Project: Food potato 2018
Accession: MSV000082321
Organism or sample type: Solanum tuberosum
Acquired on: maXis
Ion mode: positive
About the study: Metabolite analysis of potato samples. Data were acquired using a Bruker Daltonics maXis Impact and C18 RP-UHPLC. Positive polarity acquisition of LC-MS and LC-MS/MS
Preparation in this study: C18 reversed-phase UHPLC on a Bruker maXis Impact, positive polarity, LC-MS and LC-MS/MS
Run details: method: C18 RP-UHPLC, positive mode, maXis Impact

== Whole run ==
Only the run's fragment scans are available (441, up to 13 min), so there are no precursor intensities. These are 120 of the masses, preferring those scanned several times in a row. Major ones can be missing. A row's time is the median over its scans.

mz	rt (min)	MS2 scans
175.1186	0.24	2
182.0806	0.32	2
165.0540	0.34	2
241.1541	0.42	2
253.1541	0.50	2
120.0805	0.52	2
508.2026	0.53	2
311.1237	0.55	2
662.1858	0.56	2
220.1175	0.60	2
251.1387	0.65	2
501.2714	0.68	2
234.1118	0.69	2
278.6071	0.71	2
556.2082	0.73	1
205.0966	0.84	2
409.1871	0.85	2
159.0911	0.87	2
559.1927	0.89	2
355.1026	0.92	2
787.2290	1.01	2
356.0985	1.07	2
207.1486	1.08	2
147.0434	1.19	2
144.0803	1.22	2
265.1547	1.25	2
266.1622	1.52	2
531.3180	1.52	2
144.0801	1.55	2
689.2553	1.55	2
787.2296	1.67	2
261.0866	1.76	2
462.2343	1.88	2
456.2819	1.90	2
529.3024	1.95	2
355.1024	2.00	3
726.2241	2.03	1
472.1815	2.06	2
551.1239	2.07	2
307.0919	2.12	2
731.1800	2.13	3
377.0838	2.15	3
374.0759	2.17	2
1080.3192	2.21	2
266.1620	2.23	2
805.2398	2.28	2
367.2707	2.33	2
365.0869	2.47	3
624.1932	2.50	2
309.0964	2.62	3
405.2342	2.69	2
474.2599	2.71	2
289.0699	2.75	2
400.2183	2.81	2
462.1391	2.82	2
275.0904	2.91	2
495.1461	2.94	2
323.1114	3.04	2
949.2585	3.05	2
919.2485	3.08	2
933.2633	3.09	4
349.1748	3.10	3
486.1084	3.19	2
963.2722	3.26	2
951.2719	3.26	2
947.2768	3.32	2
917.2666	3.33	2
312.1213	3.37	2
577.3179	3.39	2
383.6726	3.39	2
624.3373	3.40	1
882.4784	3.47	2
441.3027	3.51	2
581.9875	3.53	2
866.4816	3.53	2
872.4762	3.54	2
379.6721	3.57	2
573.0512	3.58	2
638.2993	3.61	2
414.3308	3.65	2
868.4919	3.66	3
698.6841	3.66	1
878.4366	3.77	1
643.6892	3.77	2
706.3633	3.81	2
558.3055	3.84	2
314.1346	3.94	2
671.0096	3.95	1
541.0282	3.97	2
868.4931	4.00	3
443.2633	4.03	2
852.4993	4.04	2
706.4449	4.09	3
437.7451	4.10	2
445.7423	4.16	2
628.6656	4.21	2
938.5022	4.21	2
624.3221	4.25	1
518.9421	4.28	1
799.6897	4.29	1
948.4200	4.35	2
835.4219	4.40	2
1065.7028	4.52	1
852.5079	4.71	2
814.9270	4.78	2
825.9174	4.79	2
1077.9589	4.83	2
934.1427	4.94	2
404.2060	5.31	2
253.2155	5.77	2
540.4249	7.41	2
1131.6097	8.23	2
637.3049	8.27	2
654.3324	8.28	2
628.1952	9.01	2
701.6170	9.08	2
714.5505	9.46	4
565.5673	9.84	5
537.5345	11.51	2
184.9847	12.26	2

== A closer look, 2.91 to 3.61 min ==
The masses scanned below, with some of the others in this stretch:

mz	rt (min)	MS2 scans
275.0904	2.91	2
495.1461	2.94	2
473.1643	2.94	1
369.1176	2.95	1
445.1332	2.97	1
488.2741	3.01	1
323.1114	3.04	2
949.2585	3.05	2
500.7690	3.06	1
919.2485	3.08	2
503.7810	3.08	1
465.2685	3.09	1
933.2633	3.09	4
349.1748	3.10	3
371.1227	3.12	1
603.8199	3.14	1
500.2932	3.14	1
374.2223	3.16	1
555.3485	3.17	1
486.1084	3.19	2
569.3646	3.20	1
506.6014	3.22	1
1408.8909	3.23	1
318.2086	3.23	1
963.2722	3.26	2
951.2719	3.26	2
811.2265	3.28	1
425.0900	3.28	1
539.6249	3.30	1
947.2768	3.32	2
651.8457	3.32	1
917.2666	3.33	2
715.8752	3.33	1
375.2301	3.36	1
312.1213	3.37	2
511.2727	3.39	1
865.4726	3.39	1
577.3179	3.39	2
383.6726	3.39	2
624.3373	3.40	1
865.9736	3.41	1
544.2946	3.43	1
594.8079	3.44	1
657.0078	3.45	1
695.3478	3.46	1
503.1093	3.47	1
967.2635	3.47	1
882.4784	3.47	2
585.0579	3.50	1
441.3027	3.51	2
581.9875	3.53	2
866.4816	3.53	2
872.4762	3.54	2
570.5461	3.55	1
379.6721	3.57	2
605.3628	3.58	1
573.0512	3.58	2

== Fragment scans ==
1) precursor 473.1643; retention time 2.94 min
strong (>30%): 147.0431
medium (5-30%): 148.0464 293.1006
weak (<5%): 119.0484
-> C21H29O12+; most likely C21H28O12 as [M+H]+. No structure assigned.
Structure candidates for C21H28O12 [M+H]+, most likely first: CC1OC(OCC2OC(O)C(O)C(O)C2O)C(O)C(O)C1OC(=O)C=Cc1ccc(O)cc1 (in silico): 0.10; CC1OC(OCC2OC(O)C(O)C(O)C2O)C(OC(=O)C=Cc2ccc(O)cc2)C(O)C1O (in silico): 0.05; none of these: 0.85
Peak formulas, by exact mass: m/z 147.0431 C9H7O2+; m/z 293.1006 C15H17O6+

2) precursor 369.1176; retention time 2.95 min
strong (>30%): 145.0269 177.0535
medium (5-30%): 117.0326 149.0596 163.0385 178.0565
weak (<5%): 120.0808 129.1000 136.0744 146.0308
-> [M+H]+ of C17H20O9; best candidate, uncertain: 3-O-Feruloylquinic acid, COc1cc(C=CC(=O)OC2CC(O)(C(=O)O)CC(O)C2O)ccc1O. Likely class: Organooxygen compounds.
Structure candidates for C17H20O9 [M+H]+, most likely first: 3-O-Feruloylquinic acid, COc1cc(C=CC(=O)OC2CC(O)(C(=O)O)CC(O)C2O)ccc1O: 0.69; COc1ccc(C=CC(=O)OC2CC(O)(C(=O)O)CC(O)C2O)cc1O: 0.08; 4-Feruloylquinic acid, COc1cc(C=CC(=O)OC2C(O)CC(O)(C(=O)O)CC2O)ccc1O: 0.04; none of these: 0.19
Peak formulas, by exact mass: m/z 117.0326 C8H5O+; m/z 145.0269 C9H5O2+; m/z 149.0596 C9H9O2+; m/z 163.0385 C9H7O3+; m/z 177.0535 C10H9O3+

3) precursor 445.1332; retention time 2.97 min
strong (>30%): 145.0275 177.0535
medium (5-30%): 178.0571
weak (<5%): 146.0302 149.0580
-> C19H25O12+; most likely C19H24O12 as [M+H]+. No structure assigned. Likely class: Organooxygen compounds.
Peak formulas, by exact mass: m/z 145.0275 C9H5O2+; m/z 177.0535 C10H9O3+

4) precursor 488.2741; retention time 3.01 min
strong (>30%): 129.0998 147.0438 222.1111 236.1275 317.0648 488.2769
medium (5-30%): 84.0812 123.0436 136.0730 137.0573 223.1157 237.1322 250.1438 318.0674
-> Ion formula probably C26H38N3O6+. Likely class: Phenols.
Peak formulas, by exact mass: m/z 84.0812 C5H10N+; m/z 123.0436 C7H7O2+; m/z 147.0438 C9H7O2+; m/z 222.1111 C12H16NO3+; m/z 236.1275 C13H18NO3+; m/z 250.1438 C14H20NO3+; m/z 488.2769 C26H38N3O6+ (precursor)

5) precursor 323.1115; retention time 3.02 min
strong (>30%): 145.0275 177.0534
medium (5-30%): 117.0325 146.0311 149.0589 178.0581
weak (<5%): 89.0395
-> Tentatively COc1cc(C=CC(=O)OC2C(C)OC(O)C(O)C2O)ccc1O or a related isomer (C16H20O8, [M+H-H2O]+). Likely class: Cinnamic acids and derivatives.
Structure candidates for C16H20O8 [M+H-H2O]+, most likely first: COc1cc(C=CC(=O)OC2C(C)OC(O)C(O)C2O)ccc1O: 0.40; COc1cc(C=CC(=O)OC2C(O)C(C)OC(O)C2O)ccc1O: 0.06; COc1cc(C=CC(=O)OC2C(O)OC(C)C(O)C2O)ccc1O: 0.06; none of these: 0.48
Peak formulas, by exact mass: m/z 117.0325 C8H5O+; m/z 145.0275 C9H5O2+; m/z 149.0589 C9H9O2+; m/z 177.0534 C10H9O3+

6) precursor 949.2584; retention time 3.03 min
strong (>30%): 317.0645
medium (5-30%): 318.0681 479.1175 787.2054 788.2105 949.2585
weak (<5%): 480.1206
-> Tentatively COc1cc(-c2[o+]c3cc(O)cc(OC4OC(CO)C(O)C(O)C4O)c3cc2OC2OC(COC3OC(C)C(OC(=O)C=Cc4ccc(O)c(O)c4)C(O)C3O)C(O)C(O)C2O)cc(O)c1O or a related isomer (C43H49O24, [M]+). Likely class: Flavonoids.
Structure candidates for C43H49O24 [M]+, most likely first: COc1cc(-c2[o+]c3cc(O)cc(OC4OC(CO)C(O)C(O)C4O)c3cc2OC2OC(COC3OC(C)C(OC(=O)C=Cc4ccc(O)c(O)c4)C(O)C3O)C(O)C(O)C2O)cc(O)c1O: 0.38; COc1cc(-c2[o+]c3cc(O)cc(OC4OC(CO)C(O)C(O)C4O)c3cc2OC2OC(COC3OC(C)C(O)C(O)C3O)C(O)C(OC(=O)C=Cc3ccc(O)c(O)c3)C2O)cc(O)c1O: 0.06; none of these: 0.56
Peak formulas, by exact mass: m/z 317.0645 C16H13O7+; m/z 479.1175 C22H23O12+; m/z 787.2054 C37H39O19+; m/z 949.2585 C43H49O24+ (precursor)

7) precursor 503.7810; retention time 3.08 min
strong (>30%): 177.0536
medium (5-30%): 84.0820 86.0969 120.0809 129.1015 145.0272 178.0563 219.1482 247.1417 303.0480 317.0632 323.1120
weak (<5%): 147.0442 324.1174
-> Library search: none. No confident formula. Small ions: 120.0809 C8H10N+, 86.0969 C5H12N+. Possible markers: 120.0809 (phenylalanine immonium).

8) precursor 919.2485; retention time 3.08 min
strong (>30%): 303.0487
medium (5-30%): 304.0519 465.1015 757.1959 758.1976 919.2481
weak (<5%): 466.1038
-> Tentatively Delphinidin-3-coumaroyl rutinoside-5-glucoside, CC1OC(OCC2OC(Oc3cc4c(OC5OC(CO)C(O)C(O)C5O)cc(O)cc4[o+]c3-c3cc(O)c(O)c(O)c3)C(O)C(O)C2O)C(O)C(O)C1OC(=O)C=Cc1ccc(O)cc1 or a related isomer (C42H47O23, [M]+). Likely class: Flavonoids.
Peak formulas, by exact mass: m/z 303.0487 C15H11O7+; m/z 465.1015 C21H21O12+; m/z 757.1959 C36H37O18+; m/z 919.2481 C42H47O23+ (precursor)

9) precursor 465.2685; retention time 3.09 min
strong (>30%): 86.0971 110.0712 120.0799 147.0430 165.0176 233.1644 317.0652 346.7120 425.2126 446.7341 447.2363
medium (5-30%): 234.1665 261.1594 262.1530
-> Ion formula probably C23H37N4O6+.
Peak formulas, by exact mass: m/z 86.0971 C5H12N+; m/z 110.0712 C5H8N3+; m/z 120.0799 C8H10N+; m/z 147.0430 C9H7O2+; m/z 165.0176 C8H5O4+; m/z 233.1644 C14H21N2O+; m/z 261.1594 C15H21N2O2+; m/z 262.1530 C14H20N3O2+

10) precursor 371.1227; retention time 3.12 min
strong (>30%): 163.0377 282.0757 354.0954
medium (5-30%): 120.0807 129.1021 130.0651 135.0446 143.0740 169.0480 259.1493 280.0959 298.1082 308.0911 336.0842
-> Ion formula probably C19H19N2O6+.
Structure candidates for C19H15NO6 [M+NH4]+, most likely first: O=C(O)Cc1c[nH]c2ccc(OC(=O)C=Cc3ccc(O)c(O)c3)cc12 (in silico): 0.16; none of these: 0.84
Peak formulas, by exact mass: m/z 120.0807 C8H10N+; m/z 130.0651 C9H8N+; m/z 135.0446 C8H7O2+; m/z 163.0377 C9H7O3+; m/z 169.0480 C8H9O4+; m/z 280.0959 C17H14NO3+ loss of C2H5NO3; m/z 282.0757 C16H12NO4+ loss of C3H7NO2; m/z 298.1082 C17H16NO4+ loss of C2H3NO2; m/z 308.0911 C18H14NO4+ loss of CH5NO2; m/z 336.0842 C19H14NO5+ loss of H2O + NH3; m/z 354.0954 C19H16NO6+ loss of NH3

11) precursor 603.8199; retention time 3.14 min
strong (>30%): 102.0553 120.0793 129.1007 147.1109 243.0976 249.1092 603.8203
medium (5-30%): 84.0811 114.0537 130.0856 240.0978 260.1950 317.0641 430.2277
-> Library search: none. No confident formula. Small ions: 102.0553 C4H8NO2+, 84.0811 C5H10N+. Possible markers: 84.0811 (lysine or pipecolate immonium).

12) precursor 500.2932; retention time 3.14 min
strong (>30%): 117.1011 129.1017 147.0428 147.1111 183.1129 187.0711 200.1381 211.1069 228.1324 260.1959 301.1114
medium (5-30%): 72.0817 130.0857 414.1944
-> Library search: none. No confident formula. Small ions: 147.1111 C6H15N2O2+, 117.1011 C5H13N2O+, 72.0817 C4H10N+.

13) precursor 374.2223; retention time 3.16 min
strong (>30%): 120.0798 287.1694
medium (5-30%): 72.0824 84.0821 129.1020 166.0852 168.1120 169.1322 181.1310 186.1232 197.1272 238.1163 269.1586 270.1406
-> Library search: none. No confident formula.

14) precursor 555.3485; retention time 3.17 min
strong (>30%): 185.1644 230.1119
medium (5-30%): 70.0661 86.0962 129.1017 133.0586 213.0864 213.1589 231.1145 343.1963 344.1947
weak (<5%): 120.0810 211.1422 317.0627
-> C26H47N6O7+; most likely C26H46N6O7 as [M+H]+. No structure assigned. Likely class: Polypeptides.
Peak formulas, by exact mass: m/z 70.0661 C4H8N+; m/z 86.0962 C5H12N+; m/z 129.1017 C6H13N2O+; m/z 185.1644 C10H21N2O+; m/z 213.1589 C11H21N2O2+; m/z 230.1119 C9H16N3O4+; m/z 343.1963 C15H27N4O5+; m/z 344.1947 C14H26N5O5+

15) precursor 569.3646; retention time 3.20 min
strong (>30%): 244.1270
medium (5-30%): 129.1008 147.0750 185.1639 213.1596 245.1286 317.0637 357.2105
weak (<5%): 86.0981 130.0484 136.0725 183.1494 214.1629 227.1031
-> C27H49N6O7+; most likely C27H48N6O7 as [M+H]+. No structure assigned. Likely class: Polypeptides.
Peak formulas, by exact mass: m/z 185.1639 C10H21N2O+; m/z 213.1596 C11H21N2O2+

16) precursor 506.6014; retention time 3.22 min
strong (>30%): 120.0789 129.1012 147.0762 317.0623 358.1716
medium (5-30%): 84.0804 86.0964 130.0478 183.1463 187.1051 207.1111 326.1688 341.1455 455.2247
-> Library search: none. No confident formula. Small ions: 86.0964 C5H12N+, 84.0804 C5H10N+. Possible markers: 86.0964 (leucine or isoleucine immonium), 84.0804 (lysine or pipecolate immonium).

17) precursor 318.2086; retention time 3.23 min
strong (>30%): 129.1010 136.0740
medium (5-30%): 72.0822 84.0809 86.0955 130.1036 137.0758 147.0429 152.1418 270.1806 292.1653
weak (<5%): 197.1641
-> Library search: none. No confident formula. Small ions: 86.0955 C5H12N+, 84.0809 C5H10N+. Possible markers: 84.0809 (lysine or pipecolate immonium).

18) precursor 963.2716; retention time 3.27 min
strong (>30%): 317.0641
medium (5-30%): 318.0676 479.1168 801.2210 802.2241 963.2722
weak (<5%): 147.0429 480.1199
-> Tentatively COc1cc(C=CC(=O)OC2C(C)OC(OCC3OC(Oc4cc5c(OC6OC(CO)C(O)C(O)C6O)cc(O)cc5[o+]c4-c4cc(O)c(O)c(OC)c4)C(O)C(O)C3O)C(O)C2O)ccc1O or a related isomer (C44H51O24, [M]+). Likely class: Flavonoids.
Structure candidates for C44H51O24 [M]+, most likely first: COc1cc(C=CC(=O)OC2C(C)OC(OCC3OC(Oc4cc5c(OC6OC(CO)C(O)C(O)C6O)cc(O)cc5[o+]c4-c4cc(O)c(O)c(OC)c4)C(O)C(O)C3O)C(O)C2O)ccc1O: 0.33; COc1ccc(C=CC(=O)OC2C(C)OC(OCC3OC(Oc4cc5c(OC6OC(CO)C(O)C(O)C6O)cc(O)cc5[o+]c4-c4cc(O)c(O)c(OC)c4)C(O)C(O)C3O)C(O)C2O)cc1O: 0.04; COc1cc(C=CC(=O)OC2C(O)C(C)OC(OC3C(CO)OC(Oc4cc5c(OC6OC(CO)C(O)C(O)C6O)cc(O)cc5[o+]c4-c4cc(O)c(O)c(OC)c4)C(O)C3O)C2O)ccc1O: 0.04; none of these: 0.59
Peak formulas, by exact mass: m/z 317.0641 C16H13O7+; m/z 479.1168 C22H23O12+; m/z 801.2210 C38H41O19+; m/z 963.2722 C44H51O24+ (precursor)

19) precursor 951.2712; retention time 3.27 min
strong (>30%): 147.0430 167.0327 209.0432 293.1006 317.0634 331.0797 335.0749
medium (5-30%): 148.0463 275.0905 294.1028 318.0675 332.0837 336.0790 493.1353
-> C43H51O24+; most likely C43H50O24 as [M+H]+. No structure assigned. Likely class: Flavonoids.
Peak formulas, by exact mass: m/z 147.0430 C9H7O2+; m/z 167.0327 C8H7O4+; m/z 209.0432 C10H9O5+; m/z 275.0905 C15H15O5+; m/z 293.1006 C15H17O6+; m/z 317.0634 C16H13O7+; m/z 331.0797 C17H15O7+; m/z 335.0749 C16H15O8+

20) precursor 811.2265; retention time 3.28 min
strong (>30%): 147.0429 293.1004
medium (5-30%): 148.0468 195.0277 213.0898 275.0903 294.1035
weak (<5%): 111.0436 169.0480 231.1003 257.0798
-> Ion formula probably C36H43O21+.
Peak formulas, by exact mass: m/z 147.0429 C9H7O2+; m/z 195.0277 C9H7O5+; m/z 213.0898 C14H13O2+; m/z 275.0903 C15H15O5+; m/z 293.1004 C15H17O6+

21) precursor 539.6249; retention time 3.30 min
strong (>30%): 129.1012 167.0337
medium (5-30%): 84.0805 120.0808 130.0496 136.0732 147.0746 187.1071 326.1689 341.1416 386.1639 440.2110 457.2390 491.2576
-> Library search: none. No confident formula. Small ions: 130.0496 C5H8NO3+, 120.0808 C8H10N+, 84.0805 C5H10N+. Possible markers: 120.0808 (phenylalanine immonium), 84.0805 (lysine or pipecolate immonium).

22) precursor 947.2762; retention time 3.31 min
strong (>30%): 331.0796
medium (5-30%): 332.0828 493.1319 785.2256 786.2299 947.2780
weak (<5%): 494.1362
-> Tentatively Malvidin-3-(p-coumaroyl)-rutinoside-5-glucoside, COc1cc(-c2[o+]c3cc(O)cc(OC4OC(CO)C(O)C(O)C4O)c3cc2OC2OC(COC3OC(C)C(OC(=O)C=Cc4ccc(O)cc4)C(O)C3O)C(O)C(O)C2O)cc(OC)c1O or a related isomer (C44H51O23, [M]+). Likely class: Flavonoids.
Peak formulas, by exact mass: m/z 331.0796 C17H15O7+; m/z 493.1319 C23H25O12+; m/z 785.2256 C38H41O18+; m/z 947.2780 C44H51O23+ (precursor)

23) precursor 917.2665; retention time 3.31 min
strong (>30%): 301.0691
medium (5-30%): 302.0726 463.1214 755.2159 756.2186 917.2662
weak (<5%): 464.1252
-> [M]+ of C43H49O22; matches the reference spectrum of C1(O)C(CO)OC(Oc2cccc3[o+]c(-c4cc(O)c(O)c(OC)c4)c(OC4OC(COC5OC(C)C(OC(=O)C=Cc6ccc(O)cc6)C(O)C5O)C(O)C(O)C4O)cc23)C(O)C1O. Stereochemistry is not determined.
Peak formulas, by exact mass: m/z 301.0691 C16H13O6+; m/z 463.1214 C22H23O11+; m/z 755.2159 C37H39O17+; m/z 917.2662 C43H49O22+ (precursor)

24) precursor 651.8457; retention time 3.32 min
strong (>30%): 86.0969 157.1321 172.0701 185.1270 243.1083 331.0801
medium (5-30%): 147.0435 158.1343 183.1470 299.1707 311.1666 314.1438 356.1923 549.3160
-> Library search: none. No confident formula. Small ions: 172.0701 C6H10N3O3+, 86.0969 C5H12N+. Possible markers: 86.0969 (leucine or isoleucine immonium).

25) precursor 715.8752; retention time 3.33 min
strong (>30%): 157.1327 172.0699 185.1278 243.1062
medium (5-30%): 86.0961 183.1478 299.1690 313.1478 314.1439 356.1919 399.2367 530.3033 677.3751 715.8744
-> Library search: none. No confident formula. Small ions: 172.0699 C6H10N3O3+, 86.0961 C5H12N+. Possible markers: 86.0961 (leucine or isoleucine immonium).

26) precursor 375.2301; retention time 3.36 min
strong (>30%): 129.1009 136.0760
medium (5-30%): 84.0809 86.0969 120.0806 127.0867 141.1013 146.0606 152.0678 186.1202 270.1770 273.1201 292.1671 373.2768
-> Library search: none. Tentative formulas, best first: C18H35N2O4S+ 0.16. Small ions: 136.0760 C8H10NO+, 120.0806 C8H10N+, 86.0969 C5H12N+, 84.0809 C5H10N+. Possible markers: 136.0760 (tyrosine immonium), 84.0809 (lysine or pipecolate immonium).

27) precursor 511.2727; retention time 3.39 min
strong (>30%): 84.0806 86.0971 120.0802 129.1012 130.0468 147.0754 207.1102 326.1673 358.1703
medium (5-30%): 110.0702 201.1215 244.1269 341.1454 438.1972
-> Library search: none. No confident formula. Small ions: 147.0754 C5H11N2O3+, 120.0802 C8H10N+, 86.0971 C5H12N+, 84.0806 C5H10N+. Possible markers: 120.0802 (phenylalanine immonium), 86.0971 (leucine or isoleucine immonium), 84.0806 (lysine or pipecolate immonium).

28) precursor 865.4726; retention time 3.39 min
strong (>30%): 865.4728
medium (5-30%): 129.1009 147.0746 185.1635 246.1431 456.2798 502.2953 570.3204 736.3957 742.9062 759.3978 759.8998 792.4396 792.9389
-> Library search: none. No confident formula.

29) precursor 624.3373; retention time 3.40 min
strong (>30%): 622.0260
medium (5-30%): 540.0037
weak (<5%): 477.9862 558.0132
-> Ion formula probably C32H50NO11+. This spectrum alone may not be enough to confirm it. Much of the strong signal is not assigned to this ion.

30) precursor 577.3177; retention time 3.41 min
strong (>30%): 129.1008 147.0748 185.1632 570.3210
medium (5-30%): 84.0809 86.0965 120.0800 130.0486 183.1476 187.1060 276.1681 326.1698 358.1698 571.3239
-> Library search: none. No confident formula. Small ions: 147.0748 C5H11N2O3+, 86.0965 C5H12N+, 84.0809 C5H10N+. Possible markers: 86.0965 (leucine or isoleucine immonium), 84.0809 (lysine or pipecolate immonium).

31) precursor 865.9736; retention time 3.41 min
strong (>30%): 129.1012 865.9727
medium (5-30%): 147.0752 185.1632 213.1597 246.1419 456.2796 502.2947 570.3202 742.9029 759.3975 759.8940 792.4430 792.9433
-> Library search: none. No confident formula. Small ions: 147.0752 C5H11N2O3+.

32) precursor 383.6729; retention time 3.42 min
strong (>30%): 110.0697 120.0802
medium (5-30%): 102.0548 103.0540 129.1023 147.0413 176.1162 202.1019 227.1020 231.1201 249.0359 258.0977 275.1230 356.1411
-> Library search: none. No confident formula. Small ions: 120.0802 C8H10N+, 103.0540 C8H7+, 102.0548 C4H8NO2+. Possible markers: 120.0802 (phenylalanine immonium).

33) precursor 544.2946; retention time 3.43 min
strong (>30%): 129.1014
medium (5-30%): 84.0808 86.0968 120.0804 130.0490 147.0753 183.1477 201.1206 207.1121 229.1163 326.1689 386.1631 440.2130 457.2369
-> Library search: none. No confident formula. Small ions: 147.0753 C5H11N2O3+, 120.0804 C8H10N+, 86.0968 C5H12N+, 84.0808 C5H10N+. Possible markers: 120.0804 (phenylalanine immonium), 86.0968 (leucine or isoleucine immonium), 84.0808 (lysine or pipecolate immonium).

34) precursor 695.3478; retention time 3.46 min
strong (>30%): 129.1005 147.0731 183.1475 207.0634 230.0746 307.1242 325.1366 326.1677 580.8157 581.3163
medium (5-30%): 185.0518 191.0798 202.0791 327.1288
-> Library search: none. No confident formula.

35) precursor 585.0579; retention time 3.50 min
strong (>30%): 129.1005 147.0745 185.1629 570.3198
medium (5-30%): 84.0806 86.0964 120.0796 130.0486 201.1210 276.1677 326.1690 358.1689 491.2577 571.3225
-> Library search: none. No confident formula. Small ions: 86.0964 C5H12N+, 84.0806 C5H10N+. Possible markers: 86.0964 (leucine or isoleucine immonium), 84.0806 (lysine or pipecolate immonium).

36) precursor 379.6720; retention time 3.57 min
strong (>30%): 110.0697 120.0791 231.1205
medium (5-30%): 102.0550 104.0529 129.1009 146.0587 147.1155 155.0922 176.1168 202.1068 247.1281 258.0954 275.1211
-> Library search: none. No confident formula. Small ions: 102.0550 C4H8NO2+.

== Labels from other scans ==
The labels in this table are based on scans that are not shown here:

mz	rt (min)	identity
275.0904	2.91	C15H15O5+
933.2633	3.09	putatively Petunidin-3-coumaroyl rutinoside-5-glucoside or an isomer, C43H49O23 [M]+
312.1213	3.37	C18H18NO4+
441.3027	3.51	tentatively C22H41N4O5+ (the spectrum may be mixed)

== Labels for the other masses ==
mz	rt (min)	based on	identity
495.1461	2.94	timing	probably [M+Na]+ of the molecule that gives 473.1643 (C21H28O12)
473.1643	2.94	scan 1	probably C21H28O12 [M+H]+
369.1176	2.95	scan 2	tentatively 3-O-Feruloylquinic acid, C17H20O9 [M+H]+
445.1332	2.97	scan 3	probably C19H24O12 [M+H]+
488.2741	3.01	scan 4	tentatively C26H38N3O6+
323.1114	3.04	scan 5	tentatively COc1cc(C=CC(=O)OC2C(C)OC(O)C(O)C2O)ccc1O or an isomer, C16H20O8 [M+H-H2O]+
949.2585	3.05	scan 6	tentatively COc1cc(-c2[o+]c3cc(O)cc(OC4OC(CO)C(O)C(O)C4O)c3cc2OC2OC(COC3OC(C)C(OC(=O)C=Cc4ccc(O)c(O)c4)C(O)C3O)C(O)C(O)C2O)cc(O)c1O or an isomer, C43H49O24 [M]+
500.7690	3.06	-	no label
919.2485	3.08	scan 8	tentatively Delphinidin-3-coumaroyl rutinoside-5-glucoside or an isomer, C42H47O23 [M]+
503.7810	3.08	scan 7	no label
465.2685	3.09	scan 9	tentatively C23H37N4O6+
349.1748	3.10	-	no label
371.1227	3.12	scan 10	tentatively C19H19N2O6+
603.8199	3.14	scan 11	no label
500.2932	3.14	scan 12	no label
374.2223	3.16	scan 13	no label
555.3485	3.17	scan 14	probably C26H46N6O7 [M+H]+
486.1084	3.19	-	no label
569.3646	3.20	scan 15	probably C27H48N6O7 [M+H]+
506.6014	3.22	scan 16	no label
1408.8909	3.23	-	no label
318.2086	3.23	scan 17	no label
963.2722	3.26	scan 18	tentatively COc1cc(C=CC(=O)OC2C(C)OC(OCC3OC(Oc4cc5c(OC6OC(CO)C(O)C(O)C6O)cc(O)cc5[o+]c4-c4cc(O)c(O)c(OC)c4)C(O)C(O)C3O)C(O)C2O)ccc1O or an isomer, C44H51O24 [M]+
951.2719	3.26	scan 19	probably C43H50O24 [M+H]+
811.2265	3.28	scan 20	tentatively C36H43O21+
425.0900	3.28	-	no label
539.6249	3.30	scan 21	no label
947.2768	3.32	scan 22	tentatively Malvidin-3-(p-coumaroyl)-rutinoside-5-glucoside or an isomer, C44H51O23 [M]+
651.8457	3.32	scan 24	no label
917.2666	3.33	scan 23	putatively COc1cc(-c2[o+]c3cccc(OC4OC(CO)C(O)C(O)C4O)c3cc2OC2OC(COC3OC(C)C(OC(=O)C=Cc4ccc(O)cc4)C(O)C3O)C(O)C(O)C2O)cc(O)c1O or an isomer, C43H49O22 [M]+
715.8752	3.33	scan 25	no label
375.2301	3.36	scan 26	no label
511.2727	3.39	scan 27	no label
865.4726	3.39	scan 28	no label
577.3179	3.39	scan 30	no label
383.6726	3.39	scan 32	no label
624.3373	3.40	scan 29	tentatively C32H50NO11+ (the spectrum may be mixed)
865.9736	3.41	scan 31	no label
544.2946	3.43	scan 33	no label
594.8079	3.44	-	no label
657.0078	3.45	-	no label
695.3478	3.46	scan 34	no label
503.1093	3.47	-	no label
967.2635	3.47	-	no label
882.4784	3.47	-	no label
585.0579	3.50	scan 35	no label
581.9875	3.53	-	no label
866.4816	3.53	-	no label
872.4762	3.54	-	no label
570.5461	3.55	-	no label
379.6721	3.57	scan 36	no label
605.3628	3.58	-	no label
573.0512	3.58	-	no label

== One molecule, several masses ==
- At 2.94 min, 2 masses probably come from one molecule, C21H28O12: 473.1643 [M+H]+ and 495.1461 [M+Na]+.